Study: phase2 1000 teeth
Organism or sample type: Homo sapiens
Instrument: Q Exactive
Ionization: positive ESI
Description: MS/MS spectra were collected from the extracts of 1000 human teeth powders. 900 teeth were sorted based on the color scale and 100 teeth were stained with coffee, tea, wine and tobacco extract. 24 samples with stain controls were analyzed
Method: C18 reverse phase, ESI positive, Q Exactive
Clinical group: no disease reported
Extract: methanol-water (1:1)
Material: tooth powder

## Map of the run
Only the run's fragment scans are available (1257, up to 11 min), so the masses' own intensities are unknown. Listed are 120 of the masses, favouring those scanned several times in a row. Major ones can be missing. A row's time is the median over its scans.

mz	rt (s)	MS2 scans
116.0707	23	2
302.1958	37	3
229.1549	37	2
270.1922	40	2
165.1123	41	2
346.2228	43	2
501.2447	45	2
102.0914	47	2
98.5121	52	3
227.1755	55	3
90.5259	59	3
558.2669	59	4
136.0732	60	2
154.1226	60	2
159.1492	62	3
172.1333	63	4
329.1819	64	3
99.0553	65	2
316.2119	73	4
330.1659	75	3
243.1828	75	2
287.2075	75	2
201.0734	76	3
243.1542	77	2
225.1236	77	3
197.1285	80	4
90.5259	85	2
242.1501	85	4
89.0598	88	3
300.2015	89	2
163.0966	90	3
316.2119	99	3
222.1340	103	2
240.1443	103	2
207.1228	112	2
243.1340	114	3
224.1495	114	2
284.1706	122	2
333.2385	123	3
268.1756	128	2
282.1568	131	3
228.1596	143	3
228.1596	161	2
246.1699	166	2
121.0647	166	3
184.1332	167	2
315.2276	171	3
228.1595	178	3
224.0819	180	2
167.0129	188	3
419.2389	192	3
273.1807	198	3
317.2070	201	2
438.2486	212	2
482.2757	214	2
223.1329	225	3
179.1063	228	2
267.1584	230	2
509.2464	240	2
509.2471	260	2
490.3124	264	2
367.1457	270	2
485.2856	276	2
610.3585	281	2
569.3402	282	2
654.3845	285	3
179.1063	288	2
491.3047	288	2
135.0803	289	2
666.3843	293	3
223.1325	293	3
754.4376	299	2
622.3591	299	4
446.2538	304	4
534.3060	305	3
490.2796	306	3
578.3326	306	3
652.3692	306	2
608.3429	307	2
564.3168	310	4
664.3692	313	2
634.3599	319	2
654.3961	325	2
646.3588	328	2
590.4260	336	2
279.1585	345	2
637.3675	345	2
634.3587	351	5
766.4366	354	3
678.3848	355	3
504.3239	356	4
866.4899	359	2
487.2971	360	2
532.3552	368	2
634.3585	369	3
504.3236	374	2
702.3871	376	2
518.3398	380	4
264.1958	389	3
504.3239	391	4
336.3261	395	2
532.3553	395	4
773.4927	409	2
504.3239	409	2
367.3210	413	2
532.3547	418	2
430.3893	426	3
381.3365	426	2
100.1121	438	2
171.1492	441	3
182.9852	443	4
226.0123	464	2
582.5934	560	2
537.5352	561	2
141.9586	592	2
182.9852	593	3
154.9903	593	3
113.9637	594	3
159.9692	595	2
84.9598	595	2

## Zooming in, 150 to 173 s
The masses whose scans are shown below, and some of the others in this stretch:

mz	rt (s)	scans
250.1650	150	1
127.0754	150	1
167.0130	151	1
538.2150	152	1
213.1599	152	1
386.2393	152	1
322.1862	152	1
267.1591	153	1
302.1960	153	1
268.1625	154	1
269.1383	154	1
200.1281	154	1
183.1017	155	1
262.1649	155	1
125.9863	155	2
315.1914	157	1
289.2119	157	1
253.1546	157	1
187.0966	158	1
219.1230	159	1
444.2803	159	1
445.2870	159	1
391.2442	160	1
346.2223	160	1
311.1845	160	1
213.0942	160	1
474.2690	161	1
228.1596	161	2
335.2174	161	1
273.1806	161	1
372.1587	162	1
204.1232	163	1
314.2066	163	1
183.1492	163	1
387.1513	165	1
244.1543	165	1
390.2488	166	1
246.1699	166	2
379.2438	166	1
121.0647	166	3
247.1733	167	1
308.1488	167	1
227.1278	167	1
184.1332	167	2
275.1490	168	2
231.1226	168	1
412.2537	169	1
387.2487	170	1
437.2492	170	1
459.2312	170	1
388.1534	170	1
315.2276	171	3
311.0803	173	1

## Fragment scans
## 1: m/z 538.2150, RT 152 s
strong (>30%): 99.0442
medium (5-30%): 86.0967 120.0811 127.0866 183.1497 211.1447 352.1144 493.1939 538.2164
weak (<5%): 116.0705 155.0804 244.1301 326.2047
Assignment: Neutral losses: CH3NO to 493.1939. Small ions: 120.0811 C8H10N+, 99.0442 C5H7O2+, 86.0967 C5H12N+.

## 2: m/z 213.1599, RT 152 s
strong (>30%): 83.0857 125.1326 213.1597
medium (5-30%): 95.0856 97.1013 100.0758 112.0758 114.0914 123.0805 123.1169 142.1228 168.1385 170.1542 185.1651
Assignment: C11H21N2O2+; most likely C11H20N2O2 as [M+H]+. No structure assigned. (p = 0.95).
Fragment ions:
m/z 83.0857 C6H11+
m/z 95.0856 C7H11+
m/z 97.1013 C7H13+
m/z 100.0758 C5H10NO+
m/z 112.0758 C6H10NO+
m/z 114.0914 C6H12NO+ (C5H9NO lost)
m/z 123.0805 C8H11O+ (C3H10N2O lost)
m/z 123.1169 C9H15+ (C2H6N2O2 lost)
m/z 125.1326 C9H17+ (C2H4N2O2 lost)
m/z 142.1228 C8H16NO+ (C3H5NO lost)
m/z 168.1385 C10H18NO+ (CH3NO lost)
m/z 170.1542 C10H20NO+ (HNCO lost)
m/z 185.1651 C10H21N2O+ (CO lost)
m/z 213.1597 C11H21N2O2+ precursor

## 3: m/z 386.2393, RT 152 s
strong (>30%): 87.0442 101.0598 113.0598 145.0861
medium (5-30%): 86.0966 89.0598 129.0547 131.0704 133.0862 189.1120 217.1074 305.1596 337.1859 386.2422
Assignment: Small ions: 145.0861 C7H13O3+, 133.0862 C6H13O3+, 131.0704 C6H11O3+, 129.0547 C6H9O3+, 113.0598 C6H9O2+, 101.0598 C5H9O2+, 89.0598 C4H9O2+, 87.0442 C4H7O2+, 86.0966 C5H12N+.

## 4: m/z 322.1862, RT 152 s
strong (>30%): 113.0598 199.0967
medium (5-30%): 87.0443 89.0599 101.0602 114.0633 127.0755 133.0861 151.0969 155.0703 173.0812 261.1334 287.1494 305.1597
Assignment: C14H28NO7+; most likely C14H24O7 as [M+NH4]+. No structure assigned. (p = 0.80).
Fragment ions:
m/z 87.0443 C4H7O2+
m/z 89.0599 C4H9O2+
m/z 101.0602 C5H9O2+
m/z 113.0598 C6H9O2+
m/z 127.0755 C7H11O2+
m/z 133.0861 C6H13O3+
m/z 151.0969 C6H15O4+
m/z 155.0703 C8H11O3+
m/z 173.0812 C8H13O4+
m/z 261.1334 C12H21O6+ (C2H7NO lost)
m/z 287.1494 C14H23O6+ (H2O + NH3 lost)
m/z 305.1597 C14H25O7+ (NH3 lost)

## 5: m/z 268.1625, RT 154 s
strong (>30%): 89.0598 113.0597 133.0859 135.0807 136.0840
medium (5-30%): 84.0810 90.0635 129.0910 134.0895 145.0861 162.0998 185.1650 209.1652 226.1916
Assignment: Small ions: 145.0861 C7H13O3+, 129.0910 C7H13O2+, 113.0597 C6H9O2+, 89.0598 C4H9O2+, 84.0810 C5H10N+.

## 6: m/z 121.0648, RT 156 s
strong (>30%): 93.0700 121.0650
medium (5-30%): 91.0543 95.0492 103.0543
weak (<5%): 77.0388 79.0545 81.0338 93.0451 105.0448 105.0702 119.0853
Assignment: Ion formula C8H9O+; adduct and structure open. (p = 1.00).
Fragment ions:
m/z 77.0388 C6H5+ (C2H4O lost)
m/z 91.0543 C7H7+ (CH2O lost)
m/z 93.0700 C7H9+ (CO lost)
m/z 95.0492 C6H7O+ (C2H2 lost)
m/z 103.0543 C8H7+ (H2O lost)
m/z 121.0650 C8H9O+ precursor

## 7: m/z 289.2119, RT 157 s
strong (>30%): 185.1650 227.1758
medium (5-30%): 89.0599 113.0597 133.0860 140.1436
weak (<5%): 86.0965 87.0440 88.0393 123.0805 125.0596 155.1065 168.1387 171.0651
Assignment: C14H29N2O4+; most likely C14H28N2O4 as [M+H]+. No structure assigned. (p = 0.97).
Fragment ions:
m/z 113.0597 C6H9O2+
m/z 140.1436 C9H18N+
m/z 168.1387 C10H18NO+
m/z 185.1650 C10H21N2O+
m/z 227.1758 C12H23N2O2+ (C2H6O2 lost)
Ranked candidates for C14H28N2O4 [M+H]+:
CC(=O)NCCCCCCCCCNC(=O)OCCO (in silico) (0.13)
not listed (0.87)

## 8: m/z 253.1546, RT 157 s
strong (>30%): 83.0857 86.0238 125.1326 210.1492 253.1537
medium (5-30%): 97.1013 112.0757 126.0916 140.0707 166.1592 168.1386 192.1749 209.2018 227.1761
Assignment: Formula candidates: C13H21N2O3+ 0.46. Neutral losses: HNCO to 210.1492. Small ions: 168.1386 C10H18NO+, 166.1592 C11H20N+, 140.0707 C7H10NO2+, 126.0916 C7H12NO+, 125.1326 C9H17+, 112.0757 C6H10NO+, 97.1013 C7H13+, 86.0238 C3H4NO2+, 83.0857 C6H11+.

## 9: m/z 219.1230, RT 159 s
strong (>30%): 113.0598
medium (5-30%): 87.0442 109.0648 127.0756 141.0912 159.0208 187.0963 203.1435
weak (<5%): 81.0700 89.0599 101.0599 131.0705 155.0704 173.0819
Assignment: C10H19O5+; most likely C10H18O5 as [M+H]+. No structure assigned. (p = 0.74).
Fragment ions:
m/z 87.0442 C4H7O2+
m/z 109.0648 C7H9O+
m/z 113.0598 C6H9O2+
m/z 127.0756 C7H11O2+ (C3H8O3 lost)
m/z 141.0912 C8H13O2+ (C2H6O3 lost)
m/z 187.0963 C9H15O4+ (CH4O lost)
Ranked candidates for C10H18O5 [M+H]+:
2-[2-(2-hydroxyethoxy)ethoxy]ethyl 2-methylprop-2-enoate, C=C(C)C(=O)OCCOCCOCCO (0.09)
CC(=O)CCCC(=O)OCCOCCO (in silico) (0.03)
O=C(OCCOCCOCCO)C1CC1 (in silico) (0.03)
not listed (0.85)

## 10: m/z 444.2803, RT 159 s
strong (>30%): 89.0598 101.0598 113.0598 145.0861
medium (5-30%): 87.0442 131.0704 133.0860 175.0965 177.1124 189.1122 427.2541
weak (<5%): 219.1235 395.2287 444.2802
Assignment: C19H42NO10+ fits the precursor's mass; [M+NH4]+ of C19H38O10. Structure not assigned.
Fragment ions:
m/z 87.0442 C4H7O2+
m/z 89.0598 C4H9O2+
m/z 101.0598 C5H9O2+
m/z 113.0598 C6H9O2+
m/z 131.0704 C6H11O3+
m/z 133.0860 C6H13O3+
m/z 145.0861 C7H13O3+
m/z 175.0965 C8H15O4+
m/z 177.1124 C8H17O4+
m/z 189.1122 C9H17O4+
m/z 427.2541 C19H39O10+ (NH3 lost)
m/z 444.2802 C19H42NO10+ precursor

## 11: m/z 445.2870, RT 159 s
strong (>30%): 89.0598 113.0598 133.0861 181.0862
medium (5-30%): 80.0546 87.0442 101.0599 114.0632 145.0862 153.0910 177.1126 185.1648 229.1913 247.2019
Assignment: Small ions: 145.0862 C7H13O3+, 133.0861 C6H13O3+, 113.0598 C6H9O2+, 101.0599 C5H9O2+, 89.0598 C4H9O2+, 87.0442 C4H7O2+.

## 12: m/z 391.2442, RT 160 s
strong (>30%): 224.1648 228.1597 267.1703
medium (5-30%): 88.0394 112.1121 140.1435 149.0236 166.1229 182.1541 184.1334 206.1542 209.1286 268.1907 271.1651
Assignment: Formula candidates: C18H35N2O7+ 0.89. The first would be C18H34N2O7 as [M+H]+. Under C18H35N2O7+: peaks explained: 271.1651 C13H23N2O4+, 268.1907 C15H26NO3+, 228.1597 C12H22NO3+, 224.1648 C13H22NO2+, 209.1286 C11H17N2O2+, 206.1542 C13H20NO+, 184.1334 C10H18NO2+, 182.1541 C11H20NO+, 166.1229 C10H16NO+, 149.0236 C8H5O3+, 140.1435 C9H18N+, 112.1121 C7H14N+, 88.0394 C3H6NO2+.

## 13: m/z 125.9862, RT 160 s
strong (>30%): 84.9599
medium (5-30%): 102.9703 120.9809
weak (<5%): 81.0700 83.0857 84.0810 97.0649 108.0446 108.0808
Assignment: Reads as calcium adduct ion (CaC3H4NO2+). (p = 0.65)

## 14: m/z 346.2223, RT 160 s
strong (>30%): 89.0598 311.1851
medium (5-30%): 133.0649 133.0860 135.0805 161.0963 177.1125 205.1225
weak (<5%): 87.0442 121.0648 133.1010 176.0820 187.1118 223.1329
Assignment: C17H32NO6+; most likely C17H28O6 as [M+NH4]+. No structure assigned. (p = 0.90).
Fragment ions:
m/z 87.0442 C4H7O2+
m/z 89.0598 C4H9O2+
m/z 133.0649 C9H9O+
m/z 133.0860 C6H13O3+
m/z 135.0805 C9H11O+
m/z 161.0963 C11H13O+
m/z 177.1125 C8H17O4+
m/z 311.1851 C17H27O5+ (H2O + NH3 lost)

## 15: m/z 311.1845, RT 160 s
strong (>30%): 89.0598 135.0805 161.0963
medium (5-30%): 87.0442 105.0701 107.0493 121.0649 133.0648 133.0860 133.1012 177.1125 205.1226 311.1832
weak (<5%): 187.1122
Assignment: Appears at about the same time as scan 14, and the two masses fit one molecule, C17H28O6, as [M+NH4]+ there and [M+H-H2O]+ here. That would make the ion C17H27O5+.
Fragment ions:
m/z 87.0442 C4H7O2+
m/z 105.0701 C8H9+
m/z 107.0493 C7H7O+
m/z 121.0649 C8H9O+
m/z 133.0648 C9H9O+
m/z 133.1012 C10H13+
m/z 135.0805 C9H11O+
m/z 161.0963 C11H13O+
m/z 205.1226 C13H17O2+
m/z 311.1832 C17H27O5+ precursor

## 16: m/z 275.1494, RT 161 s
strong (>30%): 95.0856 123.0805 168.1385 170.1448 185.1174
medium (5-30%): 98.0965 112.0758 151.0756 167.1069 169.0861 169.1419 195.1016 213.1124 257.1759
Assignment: C13H23O6+; most likely C13H22O6 as [M+H]+. No structure assigned. (p = 0.87).
Fragment ions:
m/z 95.0856 C7H11+
m/z 123.0805 C8H11O+
m/z 151.0756 C9H11O2+
m/z 167.1069 C10H15O2+
m/z 169.0861 C9H13O3+
m/z 185.1174 C10H17O3+ (C3H6O3 lost)
m/z 195.1016 C11H15O3+
m/z 213.1124 C11H17O4+ (C2H6O2 lost)

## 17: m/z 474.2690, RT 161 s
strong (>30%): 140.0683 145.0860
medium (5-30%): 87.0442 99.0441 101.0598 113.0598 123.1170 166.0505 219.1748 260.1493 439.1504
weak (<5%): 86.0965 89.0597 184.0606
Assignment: C23H40NO9+; most likely C23H39NO9 as [M+H]+. No structure assigned. This scan alone may not settle the call. (p = 0.86).
Fragment ions:
m/z 86.0965 C5H12N+
m/z 87.0442 C4H7O2+
m/z 89.0597 C4H9O2+
m/z 99.0441 C5H7O2+
m/z 101.0598 C5H9O2+
m/z 113.0598 C6H9O2+
m/z 123.1170 C9H15+
m/z 145.0860 C7H13O3+
m/z 166.0505 C8H8NO3+
m/z 184.0606 C8H10NO4+
m/z 219.1748 C15H23O+
m/z 260.1493 C12H22NO5+
Ranked candidates for C23H39NO9 [M+H]+:
COC(=O)CCC(=O)OCCOCCN1C(C)(C)CC(OC(=O)CCC(=O)OC)CC1(C)C (in silico) (0.18)
not listed (0.82)

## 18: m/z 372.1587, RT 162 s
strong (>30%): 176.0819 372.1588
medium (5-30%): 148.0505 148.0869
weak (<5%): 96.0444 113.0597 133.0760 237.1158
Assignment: Best structure, with high confidence: Trazodone, O=c1n(CCCN2CCN(c3cccc(Cl)c3)CC2)nc2ccccn12 (C19H22ClN5O, [M+H]+). (p = 1.00). Likely class: Diazinanes.
Fragment ions:
m/z 148.0505 C7H6N3O+
m/z 148.0869 C8H10N3+
m/z 176.0819 C9H10N3O+
m/z 372.1588 C19H23ClN5O+ precursor
Ranked candidates for C19H22ClN5O [M+H]+:
Trazodone, O=c1n(CCCN2CCN(c3cccc(Cl)c3)CC2)nc2ccccn12 (1.00)
not listed (0.00)

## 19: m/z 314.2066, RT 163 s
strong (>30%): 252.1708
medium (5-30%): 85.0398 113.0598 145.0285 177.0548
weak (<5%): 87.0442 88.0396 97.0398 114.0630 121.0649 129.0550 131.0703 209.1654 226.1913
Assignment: Ion formula probably C15H28N3O4+. This ion alone may not settle the call. (p = 0.78).
Fragment ions:
m/z 85.0398 C3H5N2O+
m/z 113.0598 C6H9O2+
m/z 121.0649 C8H9O+
m/z 145.0285 C9H5O2+
m/z 252.1708 C13H22N3O2+ (C2H6O2 lost)

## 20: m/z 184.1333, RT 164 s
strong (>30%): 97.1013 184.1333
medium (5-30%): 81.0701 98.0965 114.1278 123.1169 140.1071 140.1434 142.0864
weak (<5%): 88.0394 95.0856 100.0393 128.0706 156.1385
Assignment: Ion formula C10H18NO2+; adduct and structure open. (p = 1.00).
Fragment ions:
m/z 81.0701 C6H9+
m/z 88.0394 C3H6NO2+ (C7H12 lost)
m/z 97.1013 C7H13+ (C3H5NO2 lost)
m/z 98.0965 C6H12N+ (C4H6O2 lost)
m/z 100.0393 C4H6NO2+ (C6H12 lost)
m/z 114.1278 C7H16N+ (C3H2O2 lost)
m/z 123.1169 C9H15+ (CH3NO2 lost)
m/z 128.0706 C6H10NO2+ (C4H8 lost)
m/z 140.1071 C8H14NO+ (C2H4O lost)
m/z 140.1434 C9H18N+ (CO2 lost)
m/z 142.0864 C7H12NO2+ (C3H6 lost)
m/z 156.1385 C9H18NO+ (CO lost)
m/z 184.1333 C10H18NO2+ precursor

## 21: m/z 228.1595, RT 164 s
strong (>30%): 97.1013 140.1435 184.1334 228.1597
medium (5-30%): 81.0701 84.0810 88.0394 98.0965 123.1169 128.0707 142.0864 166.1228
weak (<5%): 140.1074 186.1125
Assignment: Ion formula C12H22NO3+; adduct and structure open. (p = 0.99).
Fragment ions:
m/z 81.0701 C6H9+
m/z 84.0810 C5H10N+
m/z 88.0394 C3H6NO2+
m/z 97.1013 C7H13+
m/z 98.0965 C6H12N+
m/z 123.1169 C9H15+
m/z 128.0707 C6H10NO2+
m/z 140.1435 C9H18N+ (C3H4O3 lost)
m/z 142.0864 C7H12NO2+ (C5H10O lost)
m/z 166.1228 C10H16NO+ (C2H6O2 lost)
m/z 184.1334 C10H18NO2+ (C2H4O lost)
m/z 228.1597 C12H22NO3+ precursor

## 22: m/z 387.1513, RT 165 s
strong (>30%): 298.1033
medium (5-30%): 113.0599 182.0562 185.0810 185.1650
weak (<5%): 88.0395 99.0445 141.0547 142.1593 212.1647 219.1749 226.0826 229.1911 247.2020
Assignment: Formula candidates: C15H23N4O8+ 0.78. The first would be C15H22N4O8 as [M+H]+. Under C15H23N4O8+: fragments: 298.1033 C12H16N3O6+, 212.1647 C12H22NO2+, 185.0810 C9H13O4+, 182.0562 C7H8N3O3+, 113.0599 C6H9O2+.

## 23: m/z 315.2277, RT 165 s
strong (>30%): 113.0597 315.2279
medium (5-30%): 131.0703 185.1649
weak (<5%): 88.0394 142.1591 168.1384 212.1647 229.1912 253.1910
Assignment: C16H31N2O4+; most likely C16H30N2O4 as [M+H]+. No structure assigned. (p = 0.95).
Fragment ions:
m/z 113.0597 C6H9O2+
m/z 131.0703 C6H11O3+
m/z 142.1591 C9H20N+
m/z 185.1649 C10H21N2O+
m/z 315.2279 C16H31N2O4+ precursor

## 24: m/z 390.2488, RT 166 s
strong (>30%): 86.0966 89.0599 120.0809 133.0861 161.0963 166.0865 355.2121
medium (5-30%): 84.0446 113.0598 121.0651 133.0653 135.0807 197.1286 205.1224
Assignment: Formula candidates: C19H36NO7+ 0.72. Under C19H36NO7+: fragment formulas: 355.2121 C19H31O6+, 205.1224 C13H17O2+, 166.0865 C9H12NO2+, 161.0963 C11H13O+, 135.0807 C9H11O+, 133.0861 C6H13O3+, 133.0653 C9H9O+, 121.0651 C8H9O+, 113.0598 C6H9O2+, 89.0599 C4H9O2+. Neutral losses: H2O + NH3 to 355.2121.

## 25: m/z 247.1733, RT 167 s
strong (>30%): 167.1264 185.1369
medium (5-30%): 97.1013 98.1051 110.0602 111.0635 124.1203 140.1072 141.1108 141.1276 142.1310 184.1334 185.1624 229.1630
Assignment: Ion formula probably C12H24NO4+. The selected precursor is its M+1 isotope peak.

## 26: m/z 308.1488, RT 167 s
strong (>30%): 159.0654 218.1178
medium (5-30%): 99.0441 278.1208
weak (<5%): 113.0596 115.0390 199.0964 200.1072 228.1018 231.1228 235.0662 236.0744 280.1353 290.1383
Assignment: Ion formula probably C16H22NO5+. (p = 0.64).
Fragment ions:
m/z 99.0441 C5H7O2+
m/z 115.0390 C5H7O3+
m/z 159.0654 C7H11O4+
m/z 218.1178 C13H16NO2+ (C3H6O3 lost)

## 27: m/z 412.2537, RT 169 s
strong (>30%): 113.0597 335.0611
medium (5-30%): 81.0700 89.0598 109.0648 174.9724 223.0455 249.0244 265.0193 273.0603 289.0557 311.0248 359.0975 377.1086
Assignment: Small ions: 113.0597 C6H9O2+, 109.0648 C7H9O+, 89.0598 C4H9O2+, 81.0700 C6H9+.

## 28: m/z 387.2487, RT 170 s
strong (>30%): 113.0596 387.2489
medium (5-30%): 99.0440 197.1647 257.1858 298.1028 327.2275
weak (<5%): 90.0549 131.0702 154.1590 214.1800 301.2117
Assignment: C19H35N2O6+; most likely C19H34N2O6 as [M+H]+. No structure assigned. (p = 0.96).
Fragment ions:
m/z 99.0440 C5H7O2+
m/z 113.0596 C6H9O2+
m/z 197.1647 C11H21N2O+
m/z 257.1858 C13H25N2O3+
m/z 327.2275 C17H31N2O4+ (C2H4O2 lost)
m/z 387.2489 C19H35N2O6+ precursor

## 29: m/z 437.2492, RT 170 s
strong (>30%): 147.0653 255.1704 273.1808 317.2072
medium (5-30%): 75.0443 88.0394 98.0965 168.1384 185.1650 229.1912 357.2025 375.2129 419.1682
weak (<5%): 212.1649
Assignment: C19H37N2O9+; most likely C19H36N2O9 as [M+H]+. No structure assigned. (p = 0.94). Likely class: Carboxylic acids and derivatives.
Fragment ions:
m/z 75.0443 C3H7O2+
m/z 88.0394 C3H6NO2+
m/z 98.0965 C6H12N+
m/z 147.0653 C6H11O4+
m/z 168.1384 C10H18NO+
m/z 185.1650 C10H21N2O+
m/z 212.1649 C12H22NO2+
m/z 229.1912 C12H25N2O2+
m/z 255.1704 C13H23N2O3+
m/z 273.1808 C13H25N2O4+
m/z 317.2072 C15H29N2O5+
m/z 357.2025 C17H29N2O6+
m/z 375.2129 C17H31N2O7+ (C2H6O2 lost)

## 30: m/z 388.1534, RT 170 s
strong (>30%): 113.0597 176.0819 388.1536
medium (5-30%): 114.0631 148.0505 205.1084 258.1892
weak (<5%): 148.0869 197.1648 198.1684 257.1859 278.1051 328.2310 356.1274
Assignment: Tentatively 4'-hydroxytrazodone, O=c1n(CCCN2CCN(c3ccc(O)c(Cl)c3)CC2)nc2ccccn12 (C19H22ClN5O2, [M+H]+). (p = 0.56).
Fragment ions:
m/z 113.0597 C6H9O2+
m/z 148.0505 C7H6N3O+
m/z 176.0819 C9H10N3O+
m/z 205.1084 C10H13N4O+
m/z 388.1536 C19H23ClN5O2+ precursor
Ranked candidates for C19H22ClN5O2 [M+H]+:
4'-hydroxytrazodone, O=c1n(CCCN2CCN(c3ccc(O)c(Cl)c3)CC2)nc2ccccn12 (0.56)
O=c1n(CCC[N+]2([O-])CCN(c3cccc(Cl)c3)CC2)nc2ccccn12 (0.04)
not listed (0.40)

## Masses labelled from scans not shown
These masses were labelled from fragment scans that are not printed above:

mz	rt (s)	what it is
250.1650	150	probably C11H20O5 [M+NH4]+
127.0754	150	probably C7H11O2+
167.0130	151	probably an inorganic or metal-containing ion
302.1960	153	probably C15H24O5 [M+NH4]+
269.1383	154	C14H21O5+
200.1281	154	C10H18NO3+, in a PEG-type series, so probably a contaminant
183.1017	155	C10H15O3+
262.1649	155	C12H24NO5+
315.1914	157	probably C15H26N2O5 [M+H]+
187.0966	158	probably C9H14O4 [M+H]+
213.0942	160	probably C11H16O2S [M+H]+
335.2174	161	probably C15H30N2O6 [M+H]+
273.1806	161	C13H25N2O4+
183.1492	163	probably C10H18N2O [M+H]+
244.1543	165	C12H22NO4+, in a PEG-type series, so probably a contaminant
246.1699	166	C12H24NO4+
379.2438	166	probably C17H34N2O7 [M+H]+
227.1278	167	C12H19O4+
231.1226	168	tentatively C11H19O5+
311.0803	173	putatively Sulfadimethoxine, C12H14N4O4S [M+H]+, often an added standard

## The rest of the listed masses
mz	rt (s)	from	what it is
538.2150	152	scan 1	no label
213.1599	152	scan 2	probably C11H20N2O2 [M+H]+
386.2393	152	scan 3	no label
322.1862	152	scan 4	probably C14H24O7 [M+NH4]+
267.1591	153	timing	probably [M+H-H2O]+ of the molecule that gives 302.1960 (C15H24O5)
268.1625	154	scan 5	no label
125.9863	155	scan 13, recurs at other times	probably a calcium adduct ion (perhaps background, or a peak's tail)
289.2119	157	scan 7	probably C14H28N2O4 [M+H]+
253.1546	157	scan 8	no label
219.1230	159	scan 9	probably C10H18O5 [M+H]+
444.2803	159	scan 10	probably C19H38O10 [M+NH4]+
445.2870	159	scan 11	no label
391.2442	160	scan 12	no label
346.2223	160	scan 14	probably C17H28O6 [M+NH4]+
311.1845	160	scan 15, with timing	probably [M+H-H2O]+ of the molecule that gives 346.2223 (C17H28O6)
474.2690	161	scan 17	probably C23H39NO9 [M+H]+
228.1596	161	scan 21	C12H22NO3+
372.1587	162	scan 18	Trazodone, C19H22ClN5O [M+H]+
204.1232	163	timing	probably [M+NH4]+ of the molecule that gives 187.0966 (C9H14O4)
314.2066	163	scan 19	tentatively C15H28N3O4+
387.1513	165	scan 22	no label
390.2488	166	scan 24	no label
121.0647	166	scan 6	C8H9O+
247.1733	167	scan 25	perhaps an isotope peak of C12H24NO4+
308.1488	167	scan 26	tentatively C16H22NO5+
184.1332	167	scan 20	C10H18NO2+
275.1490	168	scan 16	probably C13H22O6 [M+H]+
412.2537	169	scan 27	no label
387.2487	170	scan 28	probably C19H34N2O6 [M+H]+
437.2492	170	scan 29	probably C19H36N2O9 [M+H]+
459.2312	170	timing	probably [M+Na]+ of the molecule that gives 437.2492 (C19H36N2O9)
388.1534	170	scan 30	tentatively 4'-hydroxytrazodone, C19H22ClN5O2 [M+H]+
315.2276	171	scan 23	probably C16H30N2O4 [M+H]+

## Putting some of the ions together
- At 153 s, 2 masses probably come from one molecule, C15H24O5: 302.1960 [M+NH4]+ and 267.1591 [M+H-H2O]+.
- At 158 s, 2 masses probably come from one molecule, C9H14O4: 187.0966 [M+H]+ and 204.1232 [M+NH4]+.
- At 160 s, 2 masses probably come from one molecule, C17H28O6: 346.2223 [M+NH4]+ and 311.1845 [M+H-H2O]+.
- At 170 s, 2 masses probably come from one molecule, C19H36N2O9: 437.2492 [M+H]+ and 459.2312 [M+Na]+.